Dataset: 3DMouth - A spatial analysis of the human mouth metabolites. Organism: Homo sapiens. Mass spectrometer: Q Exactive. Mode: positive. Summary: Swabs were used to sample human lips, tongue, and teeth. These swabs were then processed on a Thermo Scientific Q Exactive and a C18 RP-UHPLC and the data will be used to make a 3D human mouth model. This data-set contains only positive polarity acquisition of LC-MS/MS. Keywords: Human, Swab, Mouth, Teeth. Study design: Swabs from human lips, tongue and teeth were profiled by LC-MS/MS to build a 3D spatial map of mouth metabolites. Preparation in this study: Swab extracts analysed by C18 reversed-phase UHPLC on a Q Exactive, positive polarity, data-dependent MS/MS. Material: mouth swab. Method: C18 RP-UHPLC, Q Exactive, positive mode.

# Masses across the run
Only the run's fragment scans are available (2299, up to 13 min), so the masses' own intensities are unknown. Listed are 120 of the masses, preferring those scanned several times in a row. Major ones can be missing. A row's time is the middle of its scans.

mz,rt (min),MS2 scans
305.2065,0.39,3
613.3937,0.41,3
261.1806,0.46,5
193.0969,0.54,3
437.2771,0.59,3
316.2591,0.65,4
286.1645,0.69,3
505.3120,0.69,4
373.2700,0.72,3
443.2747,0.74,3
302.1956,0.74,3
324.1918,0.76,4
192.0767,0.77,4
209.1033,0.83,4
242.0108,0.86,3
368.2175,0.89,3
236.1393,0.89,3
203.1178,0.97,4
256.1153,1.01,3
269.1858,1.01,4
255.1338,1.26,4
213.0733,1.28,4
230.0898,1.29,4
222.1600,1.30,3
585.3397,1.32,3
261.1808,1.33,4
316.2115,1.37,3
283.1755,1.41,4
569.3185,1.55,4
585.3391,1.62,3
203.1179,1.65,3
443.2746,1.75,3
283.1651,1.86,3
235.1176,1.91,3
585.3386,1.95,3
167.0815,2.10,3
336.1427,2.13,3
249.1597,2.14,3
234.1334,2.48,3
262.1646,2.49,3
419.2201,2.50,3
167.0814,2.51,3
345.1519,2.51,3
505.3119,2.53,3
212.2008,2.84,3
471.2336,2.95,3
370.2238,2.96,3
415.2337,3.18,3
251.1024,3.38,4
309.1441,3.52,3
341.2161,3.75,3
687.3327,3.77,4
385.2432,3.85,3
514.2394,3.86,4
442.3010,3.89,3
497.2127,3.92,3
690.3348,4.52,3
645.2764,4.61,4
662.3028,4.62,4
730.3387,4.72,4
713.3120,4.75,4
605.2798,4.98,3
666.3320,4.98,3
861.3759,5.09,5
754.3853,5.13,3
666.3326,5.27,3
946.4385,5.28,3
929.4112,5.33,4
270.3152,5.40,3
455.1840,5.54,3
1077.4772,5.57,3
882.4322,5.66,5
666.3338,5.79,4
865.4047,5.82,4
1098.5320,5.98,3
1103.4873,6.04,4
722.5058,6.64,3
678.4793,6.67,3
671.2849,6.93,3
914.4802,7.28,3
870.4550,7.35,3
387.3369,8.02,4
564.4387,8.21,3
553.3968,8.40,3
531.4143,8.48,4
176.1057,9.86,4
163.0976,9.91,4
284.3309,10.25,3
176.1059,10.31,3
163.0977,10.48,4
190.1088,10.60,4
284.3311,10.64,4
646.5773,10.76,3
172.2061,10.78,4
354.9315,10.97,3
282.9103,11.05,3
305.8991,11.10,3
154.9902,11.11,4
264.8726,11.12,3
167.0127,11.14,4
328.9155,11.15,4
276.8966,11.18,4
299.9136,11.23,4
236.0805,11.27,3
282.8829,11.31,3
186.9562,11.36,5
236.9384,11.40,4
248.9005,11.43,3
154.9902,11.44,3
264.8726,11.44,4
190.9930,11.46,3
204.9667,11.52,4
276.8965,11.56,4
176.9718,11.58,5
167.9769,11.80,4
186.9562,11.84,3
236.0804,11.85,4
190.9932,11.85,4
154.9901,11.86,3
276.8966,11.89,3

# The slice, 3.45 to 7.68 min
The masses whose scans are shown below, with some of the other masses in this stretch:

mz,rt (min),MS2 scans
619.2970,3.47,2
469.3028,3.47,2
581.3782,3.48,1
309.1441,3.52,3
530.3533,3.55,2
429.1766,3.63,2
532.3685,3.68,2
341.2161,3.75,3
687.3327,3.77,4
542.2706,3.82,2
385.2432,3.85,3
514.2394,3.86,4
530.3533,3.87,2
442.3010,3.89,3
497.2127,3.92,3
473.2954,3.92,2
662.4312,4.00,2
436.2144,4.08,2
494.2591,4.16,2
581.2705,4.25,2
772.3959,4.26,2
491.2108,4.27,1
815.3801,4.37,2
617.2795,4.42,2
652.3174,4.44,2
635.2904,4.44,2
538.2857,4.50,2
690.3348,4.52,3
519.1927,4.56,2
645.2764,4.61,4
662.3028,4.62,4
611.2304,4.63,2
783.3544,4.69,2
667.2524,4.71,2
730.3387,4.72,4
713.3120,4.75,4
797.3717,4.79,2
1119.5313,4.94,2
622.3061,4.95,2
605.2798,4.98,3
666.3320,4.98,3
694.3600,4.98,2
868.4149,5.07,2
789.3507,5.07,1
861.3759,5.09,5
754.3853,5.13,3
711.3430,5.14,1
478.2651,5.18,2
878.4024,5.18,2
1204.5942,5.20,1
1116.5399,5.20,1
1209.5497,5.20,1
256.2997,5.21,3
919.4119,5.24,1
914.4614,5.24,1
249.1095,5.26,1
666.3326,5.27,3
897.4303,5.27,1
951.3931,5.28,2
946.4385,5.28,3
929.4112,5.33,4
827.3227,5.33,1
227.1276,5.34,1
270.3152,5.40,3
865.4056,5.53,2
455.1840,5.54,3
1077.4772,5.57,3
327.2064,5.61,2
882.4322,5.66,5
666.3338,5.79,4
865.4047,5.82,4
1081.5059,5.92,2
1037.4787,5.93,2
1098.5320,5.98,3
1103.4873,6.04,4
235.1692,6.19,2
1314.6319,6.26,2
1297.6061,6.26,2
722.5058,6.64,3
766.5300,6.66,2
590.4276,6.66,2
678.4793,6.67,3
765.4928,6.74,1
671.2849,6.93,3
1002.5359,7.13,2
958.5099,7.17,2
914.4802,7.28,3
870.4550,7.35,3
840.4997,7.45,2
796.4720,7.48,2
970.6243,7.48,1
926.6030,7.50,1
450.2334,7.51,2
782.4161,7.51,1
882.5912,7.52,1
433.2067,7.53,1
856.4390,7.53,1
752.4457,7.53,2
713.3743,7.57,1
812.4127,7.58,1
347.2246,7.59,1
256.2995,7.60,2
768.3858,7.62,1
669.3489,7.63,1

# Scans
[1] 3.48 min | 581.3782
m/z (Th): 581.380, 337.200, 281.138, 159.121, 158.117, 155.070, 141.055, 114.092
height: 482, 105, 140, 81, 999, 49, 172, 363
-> Tentative formulas, best first: C29H54N2NaO8+ 0.11.

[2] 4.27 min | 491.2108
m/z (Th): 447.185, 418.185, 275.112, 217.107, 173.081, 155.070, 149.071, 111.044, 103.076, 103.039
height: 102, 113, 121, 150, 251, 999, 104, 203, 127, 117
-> Tentative composition C20H36NaO12+. This ion alone may not settle the call.
Peak assignments: 103.039 C4H7O3+ | 103.076 C5H11O2+ | 111.044 C6H7O2+ | 173.081 C8H13O4+

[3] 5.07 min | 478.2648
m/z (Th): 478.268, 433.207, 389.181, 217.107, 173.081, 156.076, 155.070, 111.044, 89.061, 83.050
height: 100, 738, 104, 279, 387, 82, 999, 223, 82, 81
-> Likely formula C22H36O10 ([M+NH4]+, ion C22H40NO10+). A better scan would help confirm this.
Peak assignments: 83.050 C5H7O+ | 89.061 C4H9O2+ | 111.044 C6H7O2+ | 173.081 C8H13O4+ | 217.107 C10H17O5+ | 389.181 C18H29O9+ loss of C4H11NO | 433.207 C20H33O10+ loss of C2H7N | 478.268 precursor

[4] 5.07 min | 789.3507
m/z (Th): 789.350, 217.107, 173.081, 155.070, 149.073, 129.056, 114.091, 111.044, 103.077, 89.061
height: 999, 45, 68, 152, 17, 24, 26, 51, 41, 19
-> Fragments with one fitting formula: 103.077 C5H11O2+, 89.061 C4H9O2+.

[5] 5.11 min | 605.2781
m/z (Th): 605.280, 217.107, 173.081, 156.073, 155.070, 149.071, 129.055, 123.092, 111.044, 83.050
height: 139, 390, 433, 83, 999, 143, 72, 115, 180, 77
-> Tentative composition C28H45O14+. A better scan would help confirm this.
Peak assignments: 83.050 C5H7O+ | 111.044 C6H7O2+ | 129.055 C6H9O3+ | 173.081 C8H13O4+ | 217.107 C10H17O5+ | 605.280 precursor

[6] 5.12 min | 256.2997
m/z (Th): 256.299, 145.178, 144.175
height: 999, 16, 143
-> Composition C17H38N+; not identified further. Likely class: Organonitrogen compounds.
Peak assignments: 144.175 C9H22N+ | 256.299 precursor

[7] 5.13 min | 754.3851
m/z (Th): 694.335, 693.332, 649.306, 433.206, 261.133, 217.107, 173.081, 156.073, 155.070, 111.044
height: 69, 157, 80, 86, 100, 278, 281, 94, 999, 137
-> Likely formula C34H56O17 ([M+NH4]+, ion C34H60NO17+).
Peak assignments: 111.044 C6H7O2+ | 173.081 C8H13O4+ | 217.107 C10H17O5+ | 261.133 C12H21O6+ | 433.206 C20H33O10+ | 649.306 C30H49O15+ | 693.332 C32H53O16+ loss of C2H7NO

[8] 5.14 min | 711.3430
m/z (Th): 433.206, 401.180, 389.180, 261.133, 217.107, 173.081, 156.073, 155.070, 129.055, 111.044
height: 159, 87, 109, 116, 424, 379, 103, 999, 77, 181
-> Tentative composition C32H55O17+.
Peak assignments: 111.044 C6H7O2+ | 129.055 C6H9O3+ | 173.081 C8H13O4+ | 217.107 C10H17O5+ | 261.133 C12H21O6+ | 389.180 C18H29O9+ | 401.180 C19H29O9+ | 433.206 C20H33O10+

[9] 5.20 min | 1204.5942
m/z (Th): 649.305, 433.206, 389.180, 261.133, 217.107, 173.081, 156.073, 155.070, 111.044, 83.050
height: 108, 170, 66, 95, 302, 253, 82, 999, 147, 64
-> Likely formula C54H90O28 ([M+NH4]+, ion C54H94NO28+).
Peak assignments: 83.050 C5H7O+ | 111.044 C6H7O2+ | 173.081 C8H13O4+ | 217.107 C10H17O5+ | 261.133 C12H21O6+ | 389.180 C18H29O9+

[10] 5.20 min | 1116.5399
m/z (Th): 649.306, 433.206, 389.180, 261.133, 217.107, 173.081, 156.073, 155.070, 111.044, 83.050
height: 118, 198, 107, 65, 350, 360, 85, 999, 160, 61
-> Tentative composition C50H86NO26+.
Peak assignments: 83.050 C5H7O+ | 111.044 C6H7O2+ | 173.081 C8H13O4+ | 217.107 C10H17O5+ | 261.133 C12H21O6+ | 389.180 C18H29O9+ | 433.206 C20H33O10+ | 649.306 C30H49O15+

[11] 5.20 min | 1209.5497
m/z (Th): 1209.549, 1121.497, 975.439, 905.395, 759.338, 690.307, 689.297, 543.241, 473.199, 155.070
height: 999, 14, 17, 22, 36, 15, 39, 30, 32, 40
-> Comes out with scan 9, and the two masses fit one molecule, C54H90O28, as [M+NH4]+ there and [M+Na]+ here. So this ion is probably C54H90NaO28+.

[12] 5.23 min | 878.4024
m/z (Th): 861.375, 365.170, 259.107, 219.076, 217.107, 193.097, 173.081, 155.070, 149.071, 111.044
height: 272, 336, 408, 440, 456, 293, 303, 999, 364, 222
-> Tentative composition C41H60N5O16+.
Peak assignments: 111.044 C6H7O2+ | 149.071 C8H9N2O+ | 173.081 C8H13O4+ | 193.097 C10H13N2O2+ | 219.076 C11H11N2O3+ | 259.107 C14H15N2O3+ | 861.375 C41H57N4O16+ loss of NH3

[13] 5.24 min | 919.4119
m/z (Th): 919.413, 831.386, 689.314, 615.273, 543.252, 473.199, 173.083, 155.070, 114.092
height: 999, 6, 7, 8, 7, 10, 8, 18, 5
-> Likely formula C41H68O21 ([M+Na]+, ion C41H68NaO21+). This ion alone may not settle the call.
Peak assignments: 173.083 C8H13O4+ | 615.273 C22H47O19+ | 689.314 C25H53O21+ | 919.413 precursor

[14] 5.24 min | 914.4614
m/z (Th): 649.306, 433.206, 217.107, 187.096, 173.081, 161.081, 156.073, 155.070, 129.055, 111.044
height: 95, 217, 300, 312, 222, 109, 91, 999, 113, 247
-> Appears at about the same time as scan 13, and together they fit one molecule, C41H68O21, as [M+Na]+ there and [M+NH4]+ here. That would make the ion C41H72NO21+.
Peak assignments: 111.044 C6H7O2+ | 129.055 C6H9O3+ | 161.081 C7H13O4+ | 173.081 C8H13O4+ | 187.096 C9H15O4+ | 217.107 C10H17O5+ | 433.206 C20H33O10+ | 649.306 C30H49O15+

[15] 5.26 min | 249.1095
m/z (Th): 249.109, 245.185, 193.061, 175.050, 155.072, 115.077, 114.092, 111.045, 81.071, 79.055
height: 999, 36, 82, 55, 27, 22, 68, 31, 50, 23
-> Tentative composition C12H18NaO4+. A better scan would help confirm this.

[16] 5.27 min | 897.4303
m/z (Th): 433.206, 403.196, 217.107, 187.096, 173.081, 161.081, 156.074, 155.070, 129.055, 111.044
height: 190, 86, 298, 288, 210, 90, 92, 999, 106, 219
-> Appears at about the same time as scan 13, and the two masses fit one molecule, C41H68O21, as [M+Na]+ there and [M+H]+ here. That would make the ion C41H69O21+.
Peak assignments: 111.044 C6H7O2+ | 129.055 C6H9O3+ | 161.081 C7H13O4+ | 173.081 C8H13O4+ | 187.096 C9H15O4+ | 217.107 C10H17O5+ | 403.196 C19H31O9+ | 433.206 C20H33O10+

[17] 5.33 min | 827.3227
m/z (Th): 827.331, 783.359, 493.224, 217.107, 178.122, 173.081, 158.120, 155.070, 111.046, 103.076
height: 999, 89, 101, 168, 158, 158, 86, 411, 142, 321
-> Fragments with one fitting formula: 158.120 C8H16NO2+, 111.046 C6H7O2+.

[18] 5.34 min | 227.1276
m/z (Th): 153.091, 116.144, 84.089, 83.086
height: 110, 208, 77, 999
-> Tentatively 1,6-Bis(acryloyloxy)hexane, C=CC(=O)OCCCCCCOC(=O)C=C (C12H18O4, [M+H]+).
Peak assignments: 83.086 C6H11+ | 153.091 C9H13O2+ loss of C3H6O2
Structure candidates for C12H18O4 [M+H]+, most likely first: 1,6-Bis(acryloyloxy)hexane, C=CC(=O)OCCCCCCOC(=O)C=C: 0.61 | none of these: 0.39

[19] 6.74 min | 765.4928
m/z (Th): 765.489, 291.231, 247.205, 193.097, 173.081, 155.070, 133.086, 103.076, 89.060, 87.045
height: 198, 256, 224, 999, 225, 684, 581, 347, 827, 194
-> Fragments with one fitting formula: 89.060 C4H9O2+, 87.045 C4H7O2+. Often a marker: 89.060 (polyethylene glycol unit); isomers are possible.

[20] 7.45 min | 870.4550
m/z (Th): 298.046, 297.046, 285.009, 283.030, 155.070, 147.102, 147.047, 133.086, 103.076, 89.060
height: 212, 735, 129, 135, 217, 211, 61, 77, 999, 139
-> Fragments with one fitting formula: 89.060 C4H9O2+.

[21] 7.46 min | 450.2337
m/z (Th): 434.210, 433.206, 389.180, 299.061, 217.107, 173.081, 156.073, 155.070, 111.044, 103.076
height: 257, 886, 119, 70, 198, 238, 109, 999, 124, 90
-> [M+NH4]+ of C20H32O10, probably 1,4,7,14,17,20-hexaoxacyclohexacosane-8,13,21,26-tetrone, O=C1CCCCC(=O)OCCOCCOC(=O)CCCCC(=O)OCCOCCO1. Likely class: Carboxylic acids and derivatives.
Peak assignments: 103.076 C5H11O2+ | 111.044 C6H7O2+ | 173.081 C8H13O4+ | 217.107 C10H17O5+ | 389.180 C18H29O9+ loss of C2H7NO | 433.206 C20H33O10+ loss of NH3
Structure candidates for C20H32O10 [M+NH4]+, most likely first: 1,4,7,14,17,20-hexaoxacyclohexacosane-8,13,21,26-tetrone, O=C1CCCCC(=O)OCCOCCOC(=O)CCCCC(=O)OCCOCCO1: 0.74 | none of these: 0.26

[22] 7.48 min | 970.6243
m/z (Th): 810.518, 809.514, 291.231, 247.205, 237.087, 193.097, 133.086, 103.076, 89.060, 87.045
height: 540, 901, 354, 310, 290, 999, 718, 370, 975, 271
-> Fragments with one fitting formula: 89.060 C4H9O2+, 87.045 C4H7O2+. Often a marker: 89.060 (polyethylene glycol unit); isomers are possible.

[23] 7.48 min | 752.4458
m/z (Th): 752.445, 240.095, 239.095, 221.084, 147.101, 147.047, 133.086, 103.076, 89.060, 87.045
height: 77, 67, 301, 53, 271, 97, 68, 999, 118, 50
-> Fragments with one fitting formula: 89.060 C4H9O2+, 87.045 C4H7O2+.

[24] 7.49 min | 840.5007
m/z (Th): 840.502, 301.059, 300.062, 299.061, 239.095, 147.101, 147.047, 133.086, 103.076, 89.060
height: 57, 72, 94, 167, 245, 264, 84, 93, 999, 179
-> Fragments with one fitting formula: 89.060 C4H9O2+. Often a marker: 89.060 (polyethylene glycol unit); isomers are possible.

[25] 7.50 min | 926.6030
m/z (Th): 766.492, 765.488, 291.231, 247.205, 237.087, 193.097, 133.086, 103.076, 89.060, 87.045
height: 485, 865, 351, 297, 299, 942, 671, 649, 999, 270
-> Fragments with one fitting formula: 89.060 C4H9O2+, 87.045 C4H7O2+. Often a marker: 89.060 (polyethylene glycol unit); isomers are possible.

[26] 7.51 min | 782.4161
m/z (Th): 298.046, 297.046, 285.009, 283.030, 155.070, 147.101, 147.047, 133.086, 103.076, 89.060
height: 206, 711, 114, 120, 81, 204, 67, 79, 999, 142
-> Fragments with one fitting formula: 89.060 C4H9O2+.

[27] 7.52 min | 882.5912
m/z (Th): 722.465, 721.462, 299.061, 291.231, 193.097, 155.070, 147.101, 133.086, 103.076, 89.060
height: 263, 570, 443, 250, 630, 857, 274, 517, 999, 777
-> Fragments with one fitting formula: 89.060 C4H9O2+. Often a marker: 89.060 (polyethylene glycol unit); isomers are possible.

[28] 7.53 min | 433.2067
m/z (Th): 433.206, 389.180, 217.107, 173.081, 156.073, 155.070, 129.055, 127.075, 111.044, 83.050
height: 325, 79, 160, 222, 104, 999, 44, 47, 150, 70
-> Tentatively 1,4,7,14,17,20-hexaoxacyclohexacosane-8,13,21,26-tetrone, O=C1CCCCC(=O)OCCOCCOC(=O)CCCCC(=O)OCCOCCO1 (C20H32O10, [M+H]+). Likely class: Carboxylic acids and derivatives.
Peak assignments: 83.050 C5H7O+ | 111.044 C6H7O2+ | 127.075 C7H11O2+ | 129.055 C6H9O3+ | 173.081 C8H13O4+ | 217.107 C10H17O5+ | 389.180 C18H29O9+ loss of C2H4O | 433.206 precursor
Structure candidates for C20H32O10 [M+H]+, most likely first: 1,4,7,14,17,20-hexaoxacyclohexacosane-8,13,21,26-tetrone, O=C1CCCCC(=O)OCCOCCOC(=O)CCCCC(=O)OCCOCCO1: 0.67 | none of these: 0.33

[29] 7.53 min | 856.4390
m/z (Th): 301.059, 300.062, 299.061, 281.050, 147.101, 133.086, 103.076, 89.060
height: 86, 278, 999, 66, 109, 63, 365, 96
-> Likely siloxane background ion.

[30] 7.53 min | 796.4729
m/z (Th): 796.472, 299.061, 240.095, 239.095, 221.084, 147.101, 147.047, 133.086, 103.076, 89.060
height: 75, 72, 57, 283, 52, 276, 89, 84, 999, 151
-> Fragments with one fitting formula: 89.060 C4H9O2+. Often a marker: 89.060 (polyethylene glycol unit); isomers are possible.

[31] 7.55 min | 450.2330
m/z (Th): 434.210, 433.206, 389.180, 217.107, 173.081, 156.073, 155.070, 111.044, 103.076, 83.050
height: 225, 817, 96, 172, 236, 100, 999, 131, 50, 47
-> [M+NH4]+ of C20H32O10, probably 1,4,7,14,17,20-hexaoxacyclohexacosane-8,13,21,26-tetrone, O=C1CCCCC(=O)OCCOCCOC(=O)CCCCC(=O)OCCOCCO1. Likely class: Carboxylic acids and derivatives.
Peak assignments: 83.050 C5H7O+ | 103.076 C5H11O2+ | 111.044 C6H7O2+ | 173.081 C8H13O4+ | 217.107 C10H17O5+ | 389.180 C18H29O9+ loss of C2H7NO | 433.206 C20H33O10+ loss of NH3
Structure candidates for C20H32O10 [M+NH4]+, most likely first: 1,4,7,14,17,20-hexaoxacyclohexacosane-8,13,21,26-tetrone, O=C1CCCCC(=O)OCCOCCOC(=O)CCCCC(=O)OCCOCCO1: 0.74 | none of these: 0.26

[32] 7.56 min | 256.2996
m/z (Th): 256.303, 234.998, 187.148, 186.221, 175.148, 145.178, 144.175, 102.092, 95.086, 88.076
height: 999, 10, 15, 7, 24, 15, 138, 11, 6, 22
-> Fragments with one fitting formula: 144.175 C9H22N+. Tentative formulas, best first: C17H38N+ 0.36.

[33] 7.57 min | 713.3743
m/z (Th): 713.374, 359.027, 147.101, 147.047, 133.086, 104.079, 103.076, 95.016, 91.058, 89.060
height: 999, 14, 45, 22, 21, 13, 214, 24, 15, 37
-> Fragments with one fitting formula: 89.060 C4H9O2+. Often a marker: 89.060 (polyethylene glycol unit); isomers are possible.

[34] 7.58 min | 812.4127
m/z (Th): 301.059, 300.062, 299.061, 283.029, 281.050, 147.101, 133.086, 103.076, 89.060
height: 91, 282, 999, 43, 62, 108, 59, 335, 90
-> Likely siloxane background ion.

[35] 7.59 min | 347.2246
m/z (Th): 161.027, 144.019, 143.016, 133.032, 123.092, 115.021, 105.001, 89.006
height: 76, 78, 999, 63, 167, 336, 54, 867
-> Tentatively 3-(3-dodecoxy-3-oxopropyl)sulfanylpropanoic acid, CCCCCCCCCCCCOC(=O)CCSCCC(=O)O or a related isomer (C18H34O4S, [M+H]+).
Peak assignments: 89.006 C3H5OS+ | 105.001 C3H5O2S+ | 115.021 C5H7OS+ | 133.032 C5H9O2S+ | 143.016 C6H7O2S+ | 161.027 C6H9O3S+

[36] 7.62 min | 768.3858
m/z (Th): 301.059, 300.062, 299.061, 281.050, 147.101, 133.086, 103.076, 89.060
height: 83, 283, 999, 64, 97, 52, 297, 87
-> Likely siloxane background ion.

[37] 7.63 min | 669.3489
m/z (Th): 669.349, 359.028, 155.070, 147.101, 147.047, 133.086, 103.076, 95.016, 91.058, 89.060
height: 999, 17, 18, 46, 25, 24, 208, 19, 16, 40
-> Tentative composition C29H58KO14+.
Peak assignments: 89.060 C4H9O2+ | 103.076 C5H11O2+ | 133.086 C6H13O3+ | 147.101 C7H15O3+ | 669.349 precursor
Structure candidates for C29H58O14 [M+K]+, most likely first: COCCOCCOCCOCCOCCOCCOCCOCCOCCOCCOCCOCC(=O)OC(C)(C)C: 0.07 | C=COCCOCCOCCOCCOCCOCCOCCOCCOCCOCCOCCOCCOCCOC: 0.07 | COCCOCCOCCOCCOCCOCCOCCOCCOCCOCCOCCOCCOC(=O)C(C)C: 0.03 | none of these: 0.83

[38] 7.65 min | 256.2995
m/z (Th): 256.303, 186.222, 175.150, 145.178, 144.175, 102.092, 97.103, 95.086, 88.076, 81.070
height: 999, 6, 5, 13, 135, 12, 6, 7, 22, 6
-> Tentative formulas, best first: C17H38N+ 0.65. Assuming C17H38N+: fragment formulas: 186.222 C12H28N+, 144.175 C9H22N+, 97.103 C7H13+.

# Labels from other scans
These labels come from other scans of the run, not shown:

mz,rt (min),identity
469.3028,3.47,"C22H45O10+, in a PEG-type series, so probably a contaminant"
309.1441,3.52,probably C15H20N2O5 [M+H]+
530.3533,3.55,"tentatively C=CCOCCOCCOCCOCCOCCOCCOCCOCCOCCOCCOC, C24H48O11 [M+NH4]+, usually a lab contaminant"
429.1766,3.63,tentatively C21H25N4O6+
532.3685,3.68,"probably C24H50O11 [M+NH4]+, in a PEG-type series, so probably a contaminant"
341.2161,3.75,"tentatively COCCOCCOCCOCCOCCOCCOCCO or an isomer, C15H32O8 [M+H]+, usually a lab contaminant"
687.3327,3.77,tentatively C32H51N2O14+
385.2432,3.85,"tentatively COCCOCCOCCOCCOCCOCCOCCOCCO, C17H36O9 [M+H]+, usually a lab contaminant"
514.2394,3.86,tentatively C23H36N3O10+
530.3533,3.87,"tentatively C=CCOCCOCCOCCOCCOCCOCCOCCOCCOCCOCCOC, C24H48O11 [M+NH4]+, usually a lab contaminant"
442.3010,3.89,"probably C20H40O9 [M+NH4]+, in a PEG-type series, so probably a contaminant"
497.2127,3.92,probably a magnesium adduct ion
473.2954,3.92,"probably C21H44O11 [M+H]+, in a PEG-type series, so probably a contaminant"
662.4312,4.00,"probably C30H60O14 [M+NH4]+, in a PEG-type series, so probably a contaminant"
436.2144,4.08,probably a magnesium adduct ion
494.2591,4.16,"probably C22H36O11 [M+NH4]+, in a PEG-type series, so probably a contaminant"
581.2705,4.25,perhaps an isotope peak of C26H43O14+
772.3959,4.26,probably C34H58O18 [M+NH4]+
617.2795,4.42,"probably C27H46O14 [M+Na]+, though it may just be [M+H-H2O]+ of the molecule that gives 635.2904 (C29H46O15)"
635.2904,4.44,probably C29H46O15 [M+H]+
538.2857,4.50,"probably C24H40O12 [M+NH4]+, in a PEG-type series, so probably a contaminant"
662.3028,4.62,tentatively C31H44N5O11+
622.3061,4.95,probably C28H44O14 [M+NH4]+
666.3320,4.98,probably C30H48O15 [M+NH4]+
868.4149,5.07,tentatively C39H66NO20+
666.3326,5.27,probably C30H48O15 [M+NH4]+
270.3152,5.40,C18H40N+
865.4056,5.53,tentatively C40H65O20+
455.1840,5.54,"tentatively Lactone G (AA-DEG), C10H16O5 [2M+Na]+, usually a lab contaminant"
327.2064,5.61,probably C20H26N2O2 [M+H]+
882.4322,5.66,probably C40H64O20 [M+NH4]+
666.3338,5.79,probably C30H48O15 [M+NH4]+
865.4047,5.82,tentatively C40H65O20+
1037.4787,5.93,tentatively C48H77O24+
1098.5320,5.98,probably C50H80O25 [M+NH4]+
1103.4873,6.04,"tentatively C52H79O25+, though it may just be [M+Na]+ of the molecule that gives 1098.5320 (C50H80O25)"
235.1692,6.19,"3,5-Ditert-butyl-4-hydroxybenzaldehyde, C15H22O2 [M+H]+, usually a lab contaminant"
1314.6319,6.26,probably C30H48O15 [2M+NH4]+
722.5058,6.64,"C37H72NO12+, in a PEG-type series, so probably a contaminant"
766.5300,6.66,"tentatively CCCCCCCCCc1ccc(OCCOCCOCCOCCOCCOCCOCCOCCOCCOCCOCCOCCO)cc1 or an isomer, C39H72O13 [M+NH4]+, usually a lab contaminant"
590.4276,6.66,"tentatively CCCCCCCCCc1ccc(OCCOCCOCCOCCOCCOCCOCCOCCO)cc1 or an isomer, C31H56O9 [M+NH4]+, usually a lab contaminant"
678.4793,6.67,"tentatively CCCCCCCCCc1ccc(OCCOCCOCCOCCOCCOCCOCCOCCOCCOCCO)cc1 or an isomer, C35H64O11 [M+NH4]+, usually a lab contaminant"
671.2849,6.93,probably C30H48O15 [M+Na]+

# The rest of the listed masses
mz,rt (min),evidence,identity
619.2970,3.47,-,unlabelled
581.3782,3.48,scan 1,unlabelled
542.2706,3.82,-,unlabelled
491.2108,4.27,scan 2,tentatively C20H36NaO12+
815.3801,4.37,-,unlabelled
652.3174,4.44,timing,probably [M+NH4]+ of the molecule that gives 635.2904 (C29H46O15)
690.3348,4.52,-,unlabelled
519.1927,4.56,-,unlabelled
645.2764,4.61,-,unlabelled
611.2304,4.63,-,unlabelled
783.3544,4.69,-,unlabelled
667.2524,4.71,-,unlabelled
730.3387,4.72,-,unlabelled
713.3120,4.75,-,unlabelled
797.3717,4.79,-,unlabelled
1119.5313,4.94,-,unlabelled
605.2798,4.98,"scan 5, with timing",probably [M+H]+ of the molecule that gives 622.3061 (C28H44O14)
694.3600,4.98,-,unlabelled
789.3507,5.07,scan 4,unlabelled
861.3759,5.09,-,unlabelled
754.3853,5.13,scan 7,probably C34H56O17 [M+NH4]+
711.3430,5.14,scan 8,tentatively C32H55O17+
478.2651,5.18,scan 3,probably C22H36O10 [M+NH4]+
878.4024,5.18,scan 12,tentatively C41H60N5O16+
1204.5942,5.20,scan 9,probably C54H90O28 [M+NH4]+
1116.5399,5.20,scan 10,tentatively C50H86NO26+
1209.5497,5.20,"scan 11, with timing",probably [M+Na]+ of the molecule that gives 1204.5942 (C54H90O28)
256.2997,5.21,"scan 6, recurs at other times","C17H38N+ (perhaps background, or a peak's tail)"
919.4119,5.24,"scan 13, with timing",probably [M+Na]+ of the molecule that gives 914.4614 (C41H68O21)
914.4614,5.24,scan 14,probably C41H68O21 [M+NH4]+
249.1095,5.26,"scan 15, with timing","probably [M+Na]+ of the molecule that gives 227.1276 (tentatively 1,6-Bis(acryloyloxy)hexane), usually a lab contaminant"
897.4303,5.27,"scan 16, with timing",probably [M+H]+ of the molecule that gives 914.4614 (C41H68O21)
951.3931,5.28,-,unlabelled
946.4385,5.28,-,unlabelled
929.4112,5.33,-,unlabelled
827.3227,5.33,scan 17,unlabelled
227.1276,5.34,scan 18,"tentatively 1,6-Bis(acryloyloxy)hexane, C12H18O4 [M+H]+, usually a lab contaminant"
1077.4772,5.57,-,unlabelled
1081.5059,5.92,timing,probably [M+H]+ of the molecule that gives 1098.5320 (C50H80O25)
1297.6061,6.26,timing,probably [2M+H]+ of the molecule that gives 1314.6319 (C30H48O15)
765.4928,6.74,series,"probably a PEG-type polymer or detergent, in a series 44.026 Da apart in neutral mass"
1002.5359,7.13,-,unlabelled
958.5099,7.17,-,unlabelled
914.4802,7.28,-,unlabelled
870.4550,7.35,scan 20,unlabelled
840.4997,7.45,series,"probably a PEG-type polymer or detergent, in a series 44.026 Da apart in neutral mass"
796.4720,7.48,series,"probably a PEG-type polymer or detergent, in a series 44.026 Da apart in neutral mass"
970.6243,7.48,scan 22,unlabelled
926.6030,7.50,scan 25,unlabelled
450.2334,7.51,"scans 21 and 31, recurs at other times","likely 1,4,7,14,17,20-hexaoxacyclohexacosane-8,13,21,26-tetrone, C20H32O10 [M+NH4]+, usually a lab contaminant (perhaps background, or a peak's tail)"
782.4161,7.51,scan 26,unlabelled
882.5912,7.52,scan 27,unlabelled
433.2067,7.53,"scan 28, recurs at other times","tentatively 1,4,7,14,17,20-hexaoxacyclohexacosane-8,13,21,26-tetrone, C20H32O10 [M+H]+, usually a lab contaminant (perhaps background, or a peak's tail)"
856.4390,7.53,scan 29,"probably a siloxane background ion, in a PEG-type series, so probably a contaminant"
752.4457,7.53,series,"probably a PEG-type polymer or detergent, in a series 44.026 Da apart in neutral mass"
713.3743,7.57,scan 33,unlabelled
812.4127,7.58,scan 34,"probably a siloxane background ion, in a PEG-type series, so probably a contaminant"
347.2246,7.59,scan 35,"tentatively 3-(3-dodecoxy-3-oxopropyl)sulfanylpropanoic acid or an isomer, C18H34O4S [M+H]+, usually a lab contaminant"
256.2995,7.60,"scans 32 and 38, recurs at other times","unlabelled (perhaps background, or a peak's tail)"
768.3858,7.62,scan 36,"probably a siloxane background ion, in a PEG-type series, so probably a contaminant"
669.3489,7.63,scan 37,tentatively C29H58KO14+

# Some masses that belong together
- At 4.44 min, 2 masses probably come from one molecule, C29H46O15: 635.2904 [M+H]+ and 652.3174 [M+NH4]+.
- At 4.95 min, 2 masses probably come from one molecule, C28H44O14: 622.3061 [M+NH4]+ and 605.2798 [M+H]+.
- At 5.20 min, 2 masses probably come from one molecule, C54H90O28: 1204.5942 [M+NH4]+ and 1209.5497 [M+Na]+.
- At 5.24 min, 3 masses probably come from one molecule, C41H68O21: 914.4614 [M+NH4]+, 897.4303 [M+H]+ and 919.4119 [M+Na]+.
- At 5.34 min, 2 masses probably come from one molecule, tentatively 1,6-Bis(acryloyloxy)hexane (C12H18O4), usually a lab contaminant: 227.1276 [M+H]+ and 249.1095 [M+Na]+.
- At 5.98 min, 2 masses probably come from one molecule, C50H80O25: 1098.5320 [M+NH4]+ and 1081.5059 [M+H]+.
- At 6.26 min, 2 masses probably come from one molecule, C30H48O15: 1314.6319 [2M+NH4]+ and 1297.6061 [2M+H]+.